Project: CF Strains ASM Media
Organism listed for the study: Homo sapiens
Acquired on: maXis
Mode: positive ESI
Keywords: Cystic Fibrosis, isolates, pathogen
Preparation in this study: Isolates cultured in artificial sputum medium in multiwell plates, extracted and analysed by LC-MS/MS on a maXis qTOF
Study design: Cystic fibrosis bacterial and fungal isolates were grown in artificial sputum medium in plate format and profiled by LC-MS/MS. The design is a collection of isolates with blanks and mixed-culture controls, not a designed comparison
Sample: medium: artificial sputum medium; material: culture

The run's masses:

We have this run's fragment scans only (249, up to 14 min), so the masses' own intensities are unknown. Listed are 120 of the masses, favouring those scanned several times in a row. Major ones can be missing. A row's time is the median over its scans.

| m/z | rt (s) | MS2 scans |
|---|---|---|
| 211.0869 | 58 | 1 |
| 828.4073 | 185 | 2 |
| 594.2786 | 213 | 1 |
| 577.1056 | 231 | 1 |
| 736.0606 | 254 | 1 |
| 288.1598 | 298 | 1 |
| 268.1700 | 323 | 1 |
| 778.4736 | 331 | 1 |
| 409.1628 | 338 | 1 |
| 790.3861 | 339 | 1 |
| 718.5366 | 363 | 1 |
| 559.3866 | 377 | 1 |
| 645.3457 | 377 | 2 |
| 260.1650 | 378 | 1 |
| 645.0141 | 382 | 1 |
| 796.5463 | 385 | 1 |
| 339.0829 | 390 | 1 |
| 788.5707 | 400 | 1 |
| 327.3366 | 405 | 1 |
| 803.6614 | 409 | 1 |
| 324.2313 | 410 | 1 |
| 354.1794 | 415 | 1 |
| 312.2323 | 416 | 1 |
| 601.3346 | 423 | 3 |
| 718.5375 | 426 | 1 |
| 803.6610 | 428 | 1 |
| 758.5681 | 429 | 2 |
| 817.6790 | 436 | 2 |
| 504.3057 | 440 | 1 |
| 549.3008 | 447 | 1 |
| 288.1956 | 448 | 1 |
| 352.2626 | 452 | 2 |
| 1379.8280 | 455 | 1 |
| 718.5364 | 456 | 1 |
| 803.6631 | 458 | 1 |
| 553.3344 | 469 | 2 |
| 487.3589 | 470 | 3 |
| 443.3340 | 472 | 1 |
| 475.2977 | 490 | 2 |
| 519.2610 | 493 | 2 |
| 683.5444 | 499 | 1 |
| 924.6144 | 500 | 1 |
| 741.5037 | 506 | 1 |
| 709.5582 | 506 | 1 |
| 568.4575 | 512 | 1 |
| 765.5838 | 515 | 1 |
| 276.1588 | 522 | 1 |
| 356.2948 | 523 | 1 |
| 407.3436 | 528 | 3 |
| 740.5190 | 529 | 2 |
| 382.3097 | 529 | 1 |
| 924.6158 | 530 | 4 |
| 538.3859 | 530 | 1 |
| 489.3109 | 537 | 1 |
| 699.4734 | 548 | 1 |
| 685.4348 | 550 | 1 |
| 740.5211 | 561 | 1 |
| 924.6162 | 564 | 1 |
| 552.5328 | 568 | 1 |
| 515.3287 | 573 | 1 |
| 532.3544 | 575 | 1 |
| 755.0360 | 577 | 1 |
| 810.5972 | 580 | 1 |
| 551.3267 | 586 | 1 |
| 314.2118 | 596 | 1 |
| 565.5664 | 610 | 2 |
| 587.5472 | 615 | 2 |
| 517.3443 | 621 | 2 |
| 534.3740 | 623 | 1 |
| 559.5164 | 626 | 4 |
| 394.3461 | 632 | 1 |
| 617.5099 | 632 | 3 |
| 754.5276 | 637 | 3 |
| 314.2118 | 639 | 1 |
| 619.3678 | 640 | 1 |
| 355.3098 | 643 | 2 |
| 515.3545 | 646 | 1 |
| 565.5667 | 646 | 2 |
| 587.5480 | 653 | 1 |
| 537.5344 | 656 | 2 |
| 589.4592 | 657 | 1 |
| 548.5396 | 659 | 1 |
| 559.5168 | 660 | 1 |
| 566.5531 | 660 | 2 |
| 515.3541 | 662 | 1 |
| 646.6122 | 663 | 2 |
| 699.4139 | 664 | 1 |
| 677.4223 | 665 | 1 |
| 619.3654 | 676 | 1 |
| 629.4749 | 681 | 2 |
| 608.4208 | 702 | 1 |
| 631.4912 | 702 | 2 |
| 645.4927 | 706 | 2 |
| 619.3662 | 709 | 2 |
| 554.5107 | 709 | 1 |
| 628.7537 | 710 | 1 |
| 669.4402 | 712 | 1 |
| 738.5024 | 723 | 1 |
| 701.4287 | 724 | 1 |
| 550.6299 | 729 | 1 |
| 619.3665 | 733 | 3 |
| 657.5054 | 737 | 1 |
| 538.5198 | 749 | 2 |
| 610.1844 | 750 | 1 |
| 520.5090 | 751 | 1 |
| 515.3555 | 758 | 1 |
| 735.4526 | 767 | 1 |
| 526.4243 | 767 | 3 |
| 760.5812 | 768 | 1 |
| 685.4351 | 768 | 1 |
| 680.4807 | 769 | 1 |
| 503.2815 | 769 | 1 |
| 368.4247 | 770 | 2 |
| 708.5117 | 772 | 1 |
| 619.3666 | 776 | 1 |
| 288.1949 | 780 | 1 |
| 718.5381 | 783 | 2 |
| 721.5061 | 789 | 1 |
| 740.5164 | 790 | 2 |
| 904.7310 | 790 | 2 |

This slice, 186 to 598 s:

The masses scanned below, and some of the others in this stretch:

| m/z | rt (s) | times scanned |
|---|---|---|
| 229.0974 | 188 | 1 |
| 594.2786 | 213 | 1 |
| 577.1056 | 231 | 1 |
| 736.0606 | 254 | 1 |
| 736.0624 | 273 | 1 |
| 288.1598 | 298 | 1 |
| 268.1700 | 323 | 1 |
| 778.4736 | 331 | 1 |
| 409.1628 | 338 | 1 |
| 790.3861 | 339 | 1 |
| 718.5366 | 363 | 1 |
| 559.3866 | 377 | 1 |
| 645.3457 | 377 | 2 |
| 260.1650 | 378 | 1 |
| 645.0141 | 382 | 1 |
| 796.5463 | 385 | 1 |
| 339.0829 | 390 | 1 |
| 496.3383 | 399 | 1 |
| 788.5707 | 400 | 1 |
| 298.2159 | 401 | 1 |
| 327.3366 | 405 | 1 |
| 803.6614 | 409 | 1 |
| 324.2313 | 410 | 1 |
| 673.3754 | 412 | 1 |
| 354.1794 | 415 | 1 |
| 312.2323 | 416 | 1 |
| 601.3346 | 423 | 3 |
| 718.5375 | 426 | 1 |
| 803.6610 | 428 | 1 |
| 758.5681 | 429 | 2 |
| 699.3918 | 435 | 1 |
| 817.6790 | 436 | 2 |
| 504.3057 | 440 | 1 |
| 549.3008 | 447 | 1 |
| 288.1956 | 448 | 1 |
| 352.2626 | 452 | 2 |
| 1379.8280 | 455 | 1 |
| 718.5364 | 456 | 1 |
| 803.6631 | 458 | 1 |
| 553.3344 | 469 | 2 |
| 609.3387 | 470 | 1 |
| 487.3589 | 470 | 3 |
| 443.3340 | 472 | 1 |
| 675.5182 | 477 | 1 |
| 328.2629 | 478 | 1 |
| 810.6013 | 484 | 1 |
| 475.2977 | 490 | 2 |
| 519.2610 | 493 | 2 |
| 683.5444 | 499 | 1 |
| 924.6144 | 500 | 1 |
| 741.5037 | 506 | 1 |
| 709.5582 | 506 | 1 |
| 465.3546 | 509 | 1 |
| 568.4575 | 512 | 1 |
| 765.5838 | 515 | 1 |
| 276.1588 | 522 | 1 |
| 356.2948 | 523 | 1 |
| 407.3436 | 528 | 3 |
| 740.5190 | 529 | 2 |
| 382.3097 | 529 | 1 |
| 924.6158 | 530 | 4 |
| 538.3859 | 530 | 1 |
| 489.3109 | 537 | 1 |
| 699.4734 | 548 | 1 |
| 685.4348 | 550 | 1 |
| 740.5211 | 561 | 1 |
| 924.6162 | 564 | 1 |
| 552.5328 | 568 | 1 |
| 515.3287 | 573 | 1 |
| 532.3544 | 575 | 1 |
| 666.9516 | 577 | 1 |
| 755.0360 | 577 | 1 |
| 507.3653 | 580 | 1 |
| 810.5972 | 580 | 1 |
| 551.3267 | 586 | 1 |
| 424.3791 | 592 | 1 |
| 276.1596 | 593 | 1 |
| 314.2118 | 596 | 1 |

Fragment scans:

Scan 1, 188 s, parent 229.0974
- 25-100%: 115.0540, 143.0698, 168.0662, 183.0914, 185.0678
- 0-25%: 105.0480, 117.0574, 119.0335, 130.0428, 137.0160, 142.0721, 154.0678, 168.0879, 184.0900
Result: Composition C13H13N2O2+; not identified further. Much of the strong signal is not assigned to this ion.

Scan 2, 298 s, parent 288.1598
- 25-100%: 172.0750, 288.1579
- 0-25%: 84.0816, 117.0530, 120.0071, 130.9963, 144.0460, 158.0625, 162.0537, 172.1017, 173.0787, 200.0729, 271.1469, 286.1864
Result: Ion C17H22NO3+, likely [M+H]+ of C17H21NO3; structure open.

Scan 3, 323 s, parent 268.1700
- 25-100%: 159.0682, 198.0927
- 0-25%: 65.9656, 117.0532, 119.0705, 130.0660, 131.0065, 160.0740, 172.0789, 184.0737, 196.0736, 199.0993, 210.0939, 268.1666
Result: Ion C18H22NO+, likely [M+H]+ of C18H21NO; structure open. A better scan would help confirm this. Confidence 0.78.
Candidates for C18H21NO [M+H]+, with the chance of each:
  7% 2-nona-3,6-dienyl-1H-quinolin-4-one, CCC=CCC=CCCc1cc(=O)c2ccccc2[nH]1
  4% CCCCC=C1CC1c1[nH]c2ccccc2c(=O)c1C
  89% other
Fragment ions:
  130.0660: C9H8N+
  198.0927: C13H12NO+ (C5H10 lost)
  268.1666: precursor

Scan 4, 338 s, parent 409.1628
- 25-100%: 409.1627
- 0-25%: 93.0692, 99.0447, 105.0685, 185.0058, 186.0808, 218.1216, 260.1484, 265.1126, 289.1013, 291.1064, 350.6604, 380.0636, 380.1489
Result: Tentative composition C22H26NaO6+. A better scan would help confirm this.

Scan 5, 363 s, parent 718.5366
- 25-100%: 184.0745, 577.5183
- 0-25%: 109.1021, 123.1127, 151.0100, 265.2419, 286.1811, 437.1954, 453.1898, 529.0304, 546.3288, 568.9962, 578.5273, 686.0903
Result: Tentative composition C39H77NO8P+. Much of the strong signal is not assigned to this ion.

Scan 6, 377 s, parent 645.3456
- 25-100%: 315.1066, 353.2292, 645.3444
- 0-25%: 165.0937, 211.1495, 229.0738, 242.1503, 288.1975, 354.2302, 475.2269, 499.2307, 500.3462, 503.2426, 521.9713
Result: Composition C30H54NaO13+; not identified further. A better scan would help confirm this.

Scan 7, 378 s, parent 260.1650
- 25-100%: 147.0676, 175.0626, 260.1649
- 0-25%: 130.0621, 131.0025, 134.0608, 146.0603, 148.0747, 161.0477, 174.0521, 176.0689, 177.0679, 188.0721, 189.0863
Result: Tentatively 2-heptyl-3-hydroxy-4(1H)-Quinolone, CCCCCCCc1nc2ccccc2c(O)c1O or a related isomer (C16H21NO2, [M+H]+). Confidence 0.58. Likely class: Quinolines and derivatives.
Candidates for C16H21NO2 [M+H]+, with the chance of each:
  43% 2-heptyl-3-hydroxy-4(1H)-Quinolone, CCCCCCCc1nc2ccccc2c(O)c1O
  57% other
Fragment ions:
  134.0608: C8H8NO+
  146.0603: C9H8NO+
  148.0747: C9H10NO+
  188.0721: C11H10NO2+ (C5H12 lost)
  260.1649: precursor

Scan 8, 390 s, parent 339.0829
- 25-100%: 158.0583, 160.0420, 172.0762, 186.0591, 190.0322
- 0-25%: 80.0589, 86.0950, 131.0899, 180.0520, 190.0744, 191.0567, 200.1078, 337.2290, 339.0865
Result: [M+H]+ of C15H18N2O3S2; probably Pyochelin Methyl Ester, COC(=O)C1CSC(C2CSC(c3ccccc3O)=N2)N1C or a near isomer. Confidence 0.82.
Fragment ions:
  131.0899: C7H15S+
  160.0420: C6H10NO2S+
  172.0762: C11H10NO+
  180.0520: C6H14NOS2+
  186.0591: C8H12NO2S+
  190.0322: C10H8NOS+
  191.0567: C8H15OS2+
  200.1078: C13H14NO+
  339.0865: precursor

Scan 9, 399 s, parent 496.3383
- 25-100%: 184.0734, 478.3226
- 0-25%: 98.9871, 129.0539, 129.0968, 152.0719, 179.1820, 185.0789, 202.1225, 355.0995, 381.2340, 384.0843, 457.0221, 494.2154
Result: Tentative composition C24H51NO7P+.

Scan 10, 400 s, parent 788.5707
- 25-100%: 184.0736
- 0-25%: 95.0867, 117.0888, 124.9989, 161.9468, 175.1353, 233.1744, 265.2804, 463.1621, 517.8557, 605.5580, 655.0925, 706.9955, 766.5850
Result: Small ions: 95.0867 C7H11+.

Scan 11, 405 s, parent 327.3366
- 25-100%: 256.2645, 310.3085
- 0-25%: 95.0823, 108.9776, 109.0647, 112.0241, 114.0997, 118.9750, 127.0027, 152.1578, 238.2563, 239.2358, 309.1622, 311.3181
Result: Ion C20H43N2O+, likely [M+H]+ of C20H42N2O; structure open. Confidence 0.93.
Candidates for C20H42N2O [M+H]+, with the chance of each:
  14% palmitoylputrescine, CCCCCCCCCCCCCCCC(=O)NCCCCN
  6% N-(2-aminoethyl)octadecanamide, CCCCCCCCCCCCCCCCCC(=O)NCCN
  3% 4-amino-N-hexadecylbutanamide, CCCCCCCCCCCCCCCCNC(=O)CCCN
  77% other
Fragment ions:
  109.0647: C7H9O+
  239.2358: C16H31O+ (C4H12N2 lost)
  256.2645: C16H34NO+ (C4H9N lost)
  310.3085: C20H40NO+ (NH3 lost)

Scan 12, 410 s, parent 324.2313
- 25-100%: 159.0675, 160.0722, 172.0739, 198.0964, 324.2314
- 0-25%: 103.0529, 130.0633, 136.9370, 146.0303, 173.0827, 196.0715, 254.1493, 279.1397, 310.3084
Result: Tentative composition C22H30NO+. Much of the strong signal is not assigned to this ion.

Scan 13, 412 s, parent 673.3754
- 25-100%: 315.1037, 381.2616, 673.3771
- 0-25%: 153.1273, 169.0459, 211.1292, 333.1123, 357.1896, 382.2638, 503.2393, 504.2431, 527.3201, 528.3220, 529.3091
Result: Tentatively Rha-Rha-C10-C10, CCCCCCCC(CC(=O)O)OC(=O)CC(CCCCCCC)OC1OC(C)C(O)C(O)C1OC1OC(C)C(O)C(O)C1O or a related isomer (C32H58O13, [M+Na]+). Confidence 0.64. Likely class: Fatty Acyls.
Fragment ions:
  153.1273: C10H17O+
  169.0459: C6H10NaO4+
  211.1292: C10H20NaO3+
  527.3201: C26H48NaO9+
  673.3771: precursor

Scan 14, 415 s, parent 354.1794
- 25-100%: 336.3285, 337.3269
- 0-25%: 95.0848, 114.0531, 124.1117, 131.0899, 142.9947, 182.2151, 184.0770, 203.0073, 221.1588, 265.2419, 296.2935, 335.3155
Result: Not annotated.

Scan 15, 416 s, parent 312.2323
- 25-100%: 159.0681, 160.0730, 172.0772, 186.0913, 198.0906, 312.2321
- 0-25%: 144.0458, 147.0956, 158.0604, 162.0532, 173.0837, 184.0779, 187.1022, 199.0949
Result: Ion C21H30NO+, likely [M+H]+ of C21H29NO; structure open. Confidence 0.89. Likely class: Quinolines and derivatives.
Fragment ions:
  144.0458: C9H6NO+
  158.0604: C10H8NO+
  172.0772: C11H10NO+
  186.0913: C12H12NO+
  198.0906: C13H12NO+
  312.2321: precursor

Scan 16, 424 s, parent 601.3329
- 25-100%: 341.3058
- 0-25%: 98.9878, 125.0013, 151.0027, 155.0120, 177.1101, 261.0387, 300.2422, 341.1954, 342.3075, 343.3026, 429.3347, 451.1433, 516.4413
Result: Likely the lipid LPI 18:0 (C27H53O12P, [M+H]+). Confidence 0.75.
Fragment ions:
  341.3058: C21H41O3+
  343.3026: C24H39O+

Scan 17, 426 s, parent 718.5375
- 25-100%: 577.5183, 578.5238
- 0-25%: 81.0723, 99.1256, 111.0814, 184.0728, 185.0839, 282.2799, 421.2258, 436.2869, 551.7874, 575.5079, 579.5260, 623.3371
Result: Composition C39H77NO8P+; not identified further. Confidence 0.98. Likely class: Glycerophospholipids.
Fragment ions:
  111.0814: C7H11O+
  184.0728: C5H15NO4P+
  282.2799: C18H36NO+
  575.5079: C37H67O4+
  577.5183: C37H69O4+
  578.5238: C33H73NO4P+

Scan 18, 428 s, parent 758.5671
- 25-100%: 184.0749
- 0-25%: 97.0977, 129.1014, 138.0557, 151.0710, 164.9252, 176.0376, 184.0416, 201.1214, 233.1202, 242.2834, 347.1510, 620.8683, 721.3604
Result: phosphatidylcholine; PC 34:2; C42H80NO8P; [M+H]+.
Fragment ions:
  138.0557: C7H8NO2+
  242.2834: C16H36N+

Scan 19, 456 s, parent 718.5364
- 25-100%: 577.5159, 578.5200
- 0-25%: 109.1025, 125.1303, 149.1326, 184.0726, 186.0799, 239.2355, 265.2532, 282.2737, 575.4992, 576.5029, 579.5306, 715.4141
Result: Composition C39H77NO8P+; not identified further. Confidence 0.98. Likely class: Glycerophospholipids.
Fragment ions:
  109.1025: C8H13+
  149.1326: C11H17+
  184.0726: C5H15NO4P+
  239.2355: C16H31O+
  265.2532: C18H33O+
  577.5159: C37H69O4+

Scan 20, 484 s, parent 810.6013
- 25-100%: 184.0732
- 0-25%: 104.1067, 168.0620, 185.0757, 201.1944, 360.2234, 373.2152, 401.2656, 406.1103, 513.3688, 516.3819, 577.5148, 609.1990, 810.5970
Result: Level 3: PC 38:4 | C46H84NO8P | [M+H]+.
Fragment ions:
  104.1067: C5H14NO+
  184.0732: C5H15NO4P+
  513.3688: C29H54O5P+
  516.3819: C28H55NO5P+
  810.5970: precursor

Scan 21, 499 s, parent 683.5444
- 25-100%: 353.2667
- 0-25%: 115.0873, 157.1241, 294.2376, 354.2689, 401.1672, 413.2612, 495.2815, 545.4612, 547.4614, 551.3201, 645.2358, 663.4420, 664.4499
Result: Composition C38H76NaO8+; not identified further. A better scan would help confirm this. Confidence 0.91.
Fragment ions:
  545.4612: C35H61O4+
  547.4614: C31H63O7+

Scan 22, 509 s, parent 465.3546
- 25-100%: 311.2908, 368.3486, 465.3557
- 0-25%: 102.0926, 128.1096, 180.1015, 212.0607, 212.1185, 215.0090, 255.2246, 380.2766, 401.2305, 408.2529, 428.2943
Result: Small ions: 102.0926 C5H12NO+.

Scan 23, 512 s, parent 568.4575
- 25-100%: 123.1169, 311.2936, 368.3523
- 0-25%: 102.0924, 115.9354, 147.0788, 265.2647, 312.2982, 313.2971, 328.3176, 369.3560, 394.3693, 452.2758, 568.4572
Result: Ion C33H62NO6+, likely [M+H]+ of C33H61NO6; structure open. Confidence 0.78.
Candidates for C33H61NO6 [M+H]+, with the chance of each:
  21% CCCCCCCCCCCCCCCCCC(=O)OCCN1C(C)(C)CC(OC(=O)CCC(=O)O)CC1(C)C (in silico)
  79% other
Fragment ions:
  102.0924: C5H12NO+
  123.1169: C9H15+
  311.2936: C20H39O2+
  368.3523: C23H46NO2+
  394.3693: C25H48NO2+
  568.4572: precursor

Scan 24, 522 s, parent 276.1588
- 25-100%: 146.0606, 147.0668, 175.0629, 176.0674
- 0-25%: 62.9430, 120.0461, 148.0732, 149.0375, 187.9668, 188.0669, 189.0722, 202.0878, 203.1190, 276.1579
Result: Ion C16H22NO3+, likely [M+H]+ of C16H21NO3; structure open. Confidence 0.93.
Fragment ions:
  146.0606: C9H8NO+
  202.0878: C12H12NO2+ (C4H10O lost)
  276.1579: precursor

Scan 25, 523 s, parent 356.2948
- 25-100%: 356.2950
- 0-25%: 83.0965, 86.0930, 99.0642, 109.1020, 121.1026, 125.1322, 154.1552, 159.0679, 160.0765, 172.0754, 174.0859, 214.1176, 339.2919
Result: Tentative composition C24H38NO+.

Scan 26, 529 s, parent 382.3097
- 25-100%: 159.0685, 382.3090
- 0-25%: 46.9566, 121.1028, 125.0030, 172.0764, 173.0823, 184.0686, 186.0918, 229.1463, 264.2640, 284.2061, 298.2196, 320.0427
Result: Composition C26H40NO+; not identified further. A better scan would help confirm this.

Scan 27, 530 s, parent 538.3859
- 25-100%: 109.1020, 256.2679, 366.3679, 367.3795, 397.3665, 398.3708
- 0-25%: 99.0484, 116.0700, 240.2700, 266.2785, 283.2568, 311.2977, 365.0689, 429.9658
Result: Fragments are those of a lysophosphatidylethanolamine. Mass fits LPE 22:0, C27H56NO7P, as [M+H]+.
Fragment ions:
  109.1020: C8H13+
  116.0700: C5H10NO2+
  240.2700: C16H34N+
  397.3665: C25H49O3+

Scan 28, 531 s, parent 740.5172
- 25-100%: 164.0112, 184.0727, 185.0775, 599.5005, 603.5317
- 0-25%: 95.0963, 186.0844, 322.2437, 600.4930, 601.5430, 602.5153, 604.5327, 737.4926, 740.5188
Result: Tentative composition C41H75NO8P+. A better scan would help confirm this. Confidence 0.79.
Fragment ions:
  164.0112: C4H7NO4P+
  184.0727: C5H15NO4P+
  599.5005: C39H67O4+
  602.5153: C38H68NO4+
  740.5188: precursor

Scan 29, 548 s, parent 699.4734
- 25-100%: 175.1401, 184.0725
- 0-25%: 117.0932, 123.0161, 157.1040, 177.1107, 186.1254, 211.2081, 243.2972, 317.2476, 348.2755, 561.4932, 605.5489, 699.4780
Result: Tentative composition C37H68N2O8P+.
Fragment ions:
  184.0725: C5H15NO4P+
  317.2476: C21H33O2+
  348.2755: C18H38NO5+
  699.4780: precursor

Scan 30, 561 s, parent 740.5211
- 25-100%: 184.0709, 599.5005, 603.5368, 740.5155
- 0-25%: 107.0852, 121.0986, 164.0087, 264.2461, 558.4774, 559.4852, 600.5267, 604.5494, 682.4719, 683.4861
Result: Tentative composition C41H75NO8P+.

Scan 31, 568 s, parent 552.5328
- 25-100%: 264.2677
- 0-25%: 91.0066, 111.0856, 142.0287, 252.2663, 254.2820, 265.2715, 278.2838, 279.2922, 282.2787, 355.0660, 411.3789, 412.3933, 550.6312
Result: Cer 18:1;O2/17:0, C35H69NO3, [M+H]+; ceramide by its class-specific fragments.
Fragment ions:
  264.2677: C18H34N+
  278.2838: C19H36N+
  282.2787: C18H36NO+

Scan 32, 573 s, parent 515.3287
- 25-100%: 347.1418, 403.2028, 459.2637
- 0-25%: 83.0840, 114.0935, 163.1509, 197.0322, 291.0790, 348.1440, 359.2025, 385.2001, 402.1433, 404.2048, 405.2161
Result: Ion C31H48O4P+, likely [M+H]+ of C31H47O4P; structure open. Confidence 0.84.
Candidates for C31H47O4P [M+H]+, with the chance of each:
  6% CC(=O)CP(=O)(Oc1ccc(C(C)(C)C)cc1C(C)(C)C)Oc1ccc(C(C)(C)C)cc1C(C)(C)C (in silico)
  6% CC(C)(C)c1cc2c(c(C(C)(C)C)c1)OP(=O)(O)Oc1c(cc(C(C)(C)C)cc1C(C)(C)C)CCC2
  88% other
Fragment ions:
  291.0790: C15H16O4P+
  347.1418: C19H24O4P+
  403.2028: C23H32O4P+
  405.2161: C23H34O4P+
  459.2637: C27H40O4P+ (C4H8 lost)

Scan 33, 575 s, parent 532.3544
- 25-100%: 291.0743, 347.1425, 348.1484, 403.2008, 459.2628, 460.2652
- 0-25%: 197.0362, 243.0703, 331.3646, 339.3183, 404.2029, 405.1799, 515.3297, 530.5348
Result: Comes out with scan 32, and together they fit one molecule, C31H47O4P, as [M+H]+ there and [M+NH4]+ here. Going by this scan only: Tentative composition C33H46N3O3+. A better scan would help confirm this. Confidence 0.82.
Fragment ions:
  291.0743: C17H11N2O3+
  403.2008: C25H27N2O3+
  459.2628: C29H35N2O3+ (C4H11N lost)
  515.3297: C33H43N2O3+ (NH3 lost)

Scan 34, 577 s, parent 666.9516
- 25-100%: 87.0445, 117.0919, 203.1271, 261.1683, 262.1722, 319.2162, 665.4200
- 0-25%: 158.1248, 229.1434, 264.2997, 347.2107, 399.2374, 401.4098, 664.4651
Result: Small ions: 117.0919 C6H13O2+, 87.0445 C4H7O2+.

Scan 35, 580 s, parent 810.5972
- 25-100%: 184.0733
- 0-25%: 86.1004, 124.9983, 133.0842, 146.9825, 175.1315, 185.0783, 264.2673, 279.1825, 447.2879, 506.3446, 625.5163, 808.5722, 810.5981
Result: Ion C46H85NO8P+, likely [M+H]+ of C46H84NO8P; structure open. Confidence 0.96. Likely class: Glycerophospholipids.
Fragment ions:
  175.1315: C9H19O3+
  184.0733: C5H15NO4P+
  264.2673: C18H34N+
  447.2879: C23H44O6P+
  810.5981: precursor

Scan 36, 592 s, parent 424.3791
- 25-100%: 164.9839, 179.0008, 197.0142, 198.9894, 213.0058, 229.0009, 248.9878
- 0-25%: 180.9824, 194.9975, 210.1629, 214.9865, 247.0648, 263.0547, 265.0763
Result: Tentative composition C26H50NO3+. Much of the strong signal is not assigned to this ion.

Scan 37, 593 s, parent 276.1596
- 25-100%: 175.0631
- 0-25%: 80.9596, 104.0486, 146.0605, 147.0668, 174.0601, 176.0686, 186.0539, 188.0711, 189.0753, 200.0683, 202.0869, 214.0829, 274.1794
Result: Ion C16H22NO3+, likely [M+H]+ of C16H21NO3; structure open. Confidence 0.86.
Candidates for C16H21NO3 [M+H]+, with the chance of each:
  8% 3-hydroxy-2-(7-hydroxyheptyl)-1H-quinolin-4-one, OCCCCCCCc1nc2ccccc2c(O)c1O (in silico)
  4% CCCC(O)CCCc1nc2ccccc2c(O)c1O (in silico)
  88% other
Fragment ions:
  104.0486: C7H6N+
  146.0605: C9H8NO+
  188.0711: C11H10NO2+ (C5H12O lost)
  202.0869: C12H12NO2+ (C4H10O lost)

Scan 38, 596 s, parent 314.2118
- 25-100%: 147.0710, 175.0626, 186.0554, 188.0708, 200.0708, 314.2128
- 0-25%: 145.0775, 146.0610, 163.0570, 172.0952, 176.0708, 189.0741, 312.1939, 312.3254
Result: Ion C20H28NO2+, likely [M+H]+ of C20H27NO2; structure open.

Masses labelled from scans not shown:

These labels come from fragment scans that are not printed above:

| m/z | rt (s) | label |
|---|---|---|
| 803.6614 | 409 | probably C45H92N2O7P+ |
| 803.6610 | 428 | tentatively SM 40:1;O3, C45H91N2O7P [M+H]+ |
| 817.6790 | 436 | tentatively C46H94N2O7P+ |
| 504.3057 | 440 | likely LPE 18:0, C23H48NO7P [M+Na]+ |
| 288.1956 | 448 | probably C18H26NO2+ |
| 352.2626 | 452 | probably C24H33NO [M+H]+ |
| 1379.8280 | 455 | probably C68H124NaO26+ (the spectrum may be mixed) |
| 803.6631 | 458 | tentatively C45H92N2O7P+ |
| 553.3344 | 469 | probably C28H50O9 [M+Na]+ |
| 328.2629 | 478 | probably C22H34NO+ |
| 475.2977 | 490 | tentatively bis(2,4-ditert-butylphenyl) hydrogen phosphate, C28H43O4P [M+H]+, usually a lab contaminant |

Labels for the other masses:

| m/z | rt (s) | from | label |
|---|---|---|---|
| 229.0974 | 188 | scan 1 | probably C13H13N2O2+ (the spectrum may be mixed) |
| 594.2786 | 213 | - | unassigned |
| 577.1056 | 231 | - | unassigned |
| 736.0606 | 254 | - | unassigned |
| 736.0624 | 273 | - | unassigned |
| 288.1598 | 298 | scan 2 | probably C17H21NO3 [M+H]+ |
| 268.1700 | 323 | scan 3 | probably C18H21NO [M+H]+ |
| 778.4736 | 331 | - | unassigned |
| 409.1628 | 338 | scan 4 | tentatively C22H26NaO6+ |
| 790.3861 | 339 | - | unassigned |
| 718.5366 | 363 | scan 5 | tentatively C39H77NO8P+ (the spectrum may be mixed) |
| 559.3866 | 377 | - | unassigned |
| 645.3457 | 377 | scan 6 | probably C30H54NaO13+ |
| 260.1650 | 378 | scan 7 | tentatively 2-heptyl-3-hydroxy-4(1H)-Quinolone or an isomer, C16H21NO2 [M+H]+ |
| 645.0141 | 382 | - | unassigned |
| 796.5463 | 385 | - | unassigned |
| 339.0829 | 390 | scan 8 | likely Pyochelin Methyl Ester or an isomer, C15H18N2O3S2 [M+H]+ |
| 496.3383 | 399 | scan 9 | tentatively C24H51NO7P+ |
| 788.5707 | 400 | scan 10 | unassigned |
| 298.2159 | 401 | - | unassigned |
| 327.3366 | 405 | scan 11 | probably C20H42N2O [M+H]+ |
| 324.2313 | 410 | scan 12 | tentatively C22H30NO+ (the spectrum may be mixed) |
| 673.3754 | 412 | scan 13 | tentatively Rha-Rha-C10-C10 or an isomer, C32H58O13 [M+Na]+ |
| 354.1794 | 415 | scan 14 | unassigned |
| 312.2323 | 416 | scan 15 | probably C21H29NO [M+H]+ |
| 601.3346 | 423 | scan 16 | likely LPI 18:0, C27H53O12P [M+H]+ |
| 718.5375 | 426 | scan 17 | C39H77NO8P+ |
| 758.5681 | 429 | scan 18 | PC 34:2, C42H80NO8P [M+H]+ |
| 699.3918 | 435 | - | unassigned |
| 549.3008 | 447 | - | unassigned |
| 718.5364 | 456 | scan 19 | C39H77NO8P+ |
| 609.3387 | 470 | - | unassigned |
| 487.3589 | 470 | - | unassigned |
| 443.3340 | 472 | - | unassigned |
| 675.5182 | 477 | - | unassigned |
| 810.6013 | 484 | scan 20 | PC 38:4, C46H84NO8P [M+H]+ |
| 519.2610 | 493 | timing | probably [M+2Na-H]+ of the molecule that gives 475.2977 (C28H43O4P), usually a lab contaminant |
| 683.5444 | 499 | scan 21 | probably C38H76NaO8+ |
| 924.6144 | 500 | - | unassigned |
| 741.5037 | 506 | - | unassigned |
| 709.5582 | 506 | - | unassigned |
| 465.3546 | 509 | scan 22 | unassigned |
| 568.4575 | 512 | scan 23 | probably C33H61NO6 [M+H]+ |
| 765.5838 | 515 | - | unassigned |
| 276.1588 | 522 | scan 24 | probably C16H21NO3 [M+H]+ |
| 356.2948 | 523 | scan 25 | tentatively C24H38NO+ |
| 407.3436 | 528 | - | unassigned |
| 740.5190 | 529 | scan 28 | tentatively C41H75NO8P+ |
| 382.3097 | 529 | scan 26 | probably C26H40NO+ |
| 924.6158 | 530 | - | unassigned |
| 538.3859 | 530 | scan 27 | LPE 22:0, C27H56NO7P [M+H]+ |
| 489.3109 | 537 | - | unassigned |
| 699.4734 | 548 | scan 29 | tentatively C37H68N2O8P+ |
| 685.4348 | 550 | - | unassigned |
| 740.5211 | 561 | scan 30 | tentatively C41H75NO8P+ |
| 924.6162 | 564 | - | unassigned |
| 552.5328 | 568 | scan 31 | Cer 18:1;O2/17:0, C35H69NO3 [M+H]+ |
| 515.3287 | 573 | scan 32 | probably C31H47O4P [M+H]+ |
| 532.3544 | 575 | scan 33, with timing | tentatively C33H46N3O3+, though it may just be [M+NH4]+ of the molecule that gives 515.3287 (C31H47O4P) |
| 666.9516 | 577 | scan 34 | unassigned |
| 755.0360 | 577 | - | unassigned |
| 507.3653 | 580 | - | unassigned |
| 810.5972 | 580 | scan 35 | probably C46H84NO8P [M+H]+ |
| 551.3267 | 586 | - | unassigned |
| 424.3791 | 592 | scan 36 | tentatively C26H50NO3+ (the spectrum may be mixed) |
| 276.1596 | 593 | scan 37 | probably C16H21NO3 [M+H]+ |
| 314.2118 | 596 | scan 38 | probably C20H27NO2 [M+H]+ |

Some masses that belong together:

- At 490 s, 2 masses probably come from one molecule, tentatively bis(2,4-ditert-butylphenyl) hydrogen phosphate (C28H43O4P), usually a lab contaminant: 475.2977 [M+H]+ and 519.2610 [M+2Na-H]+.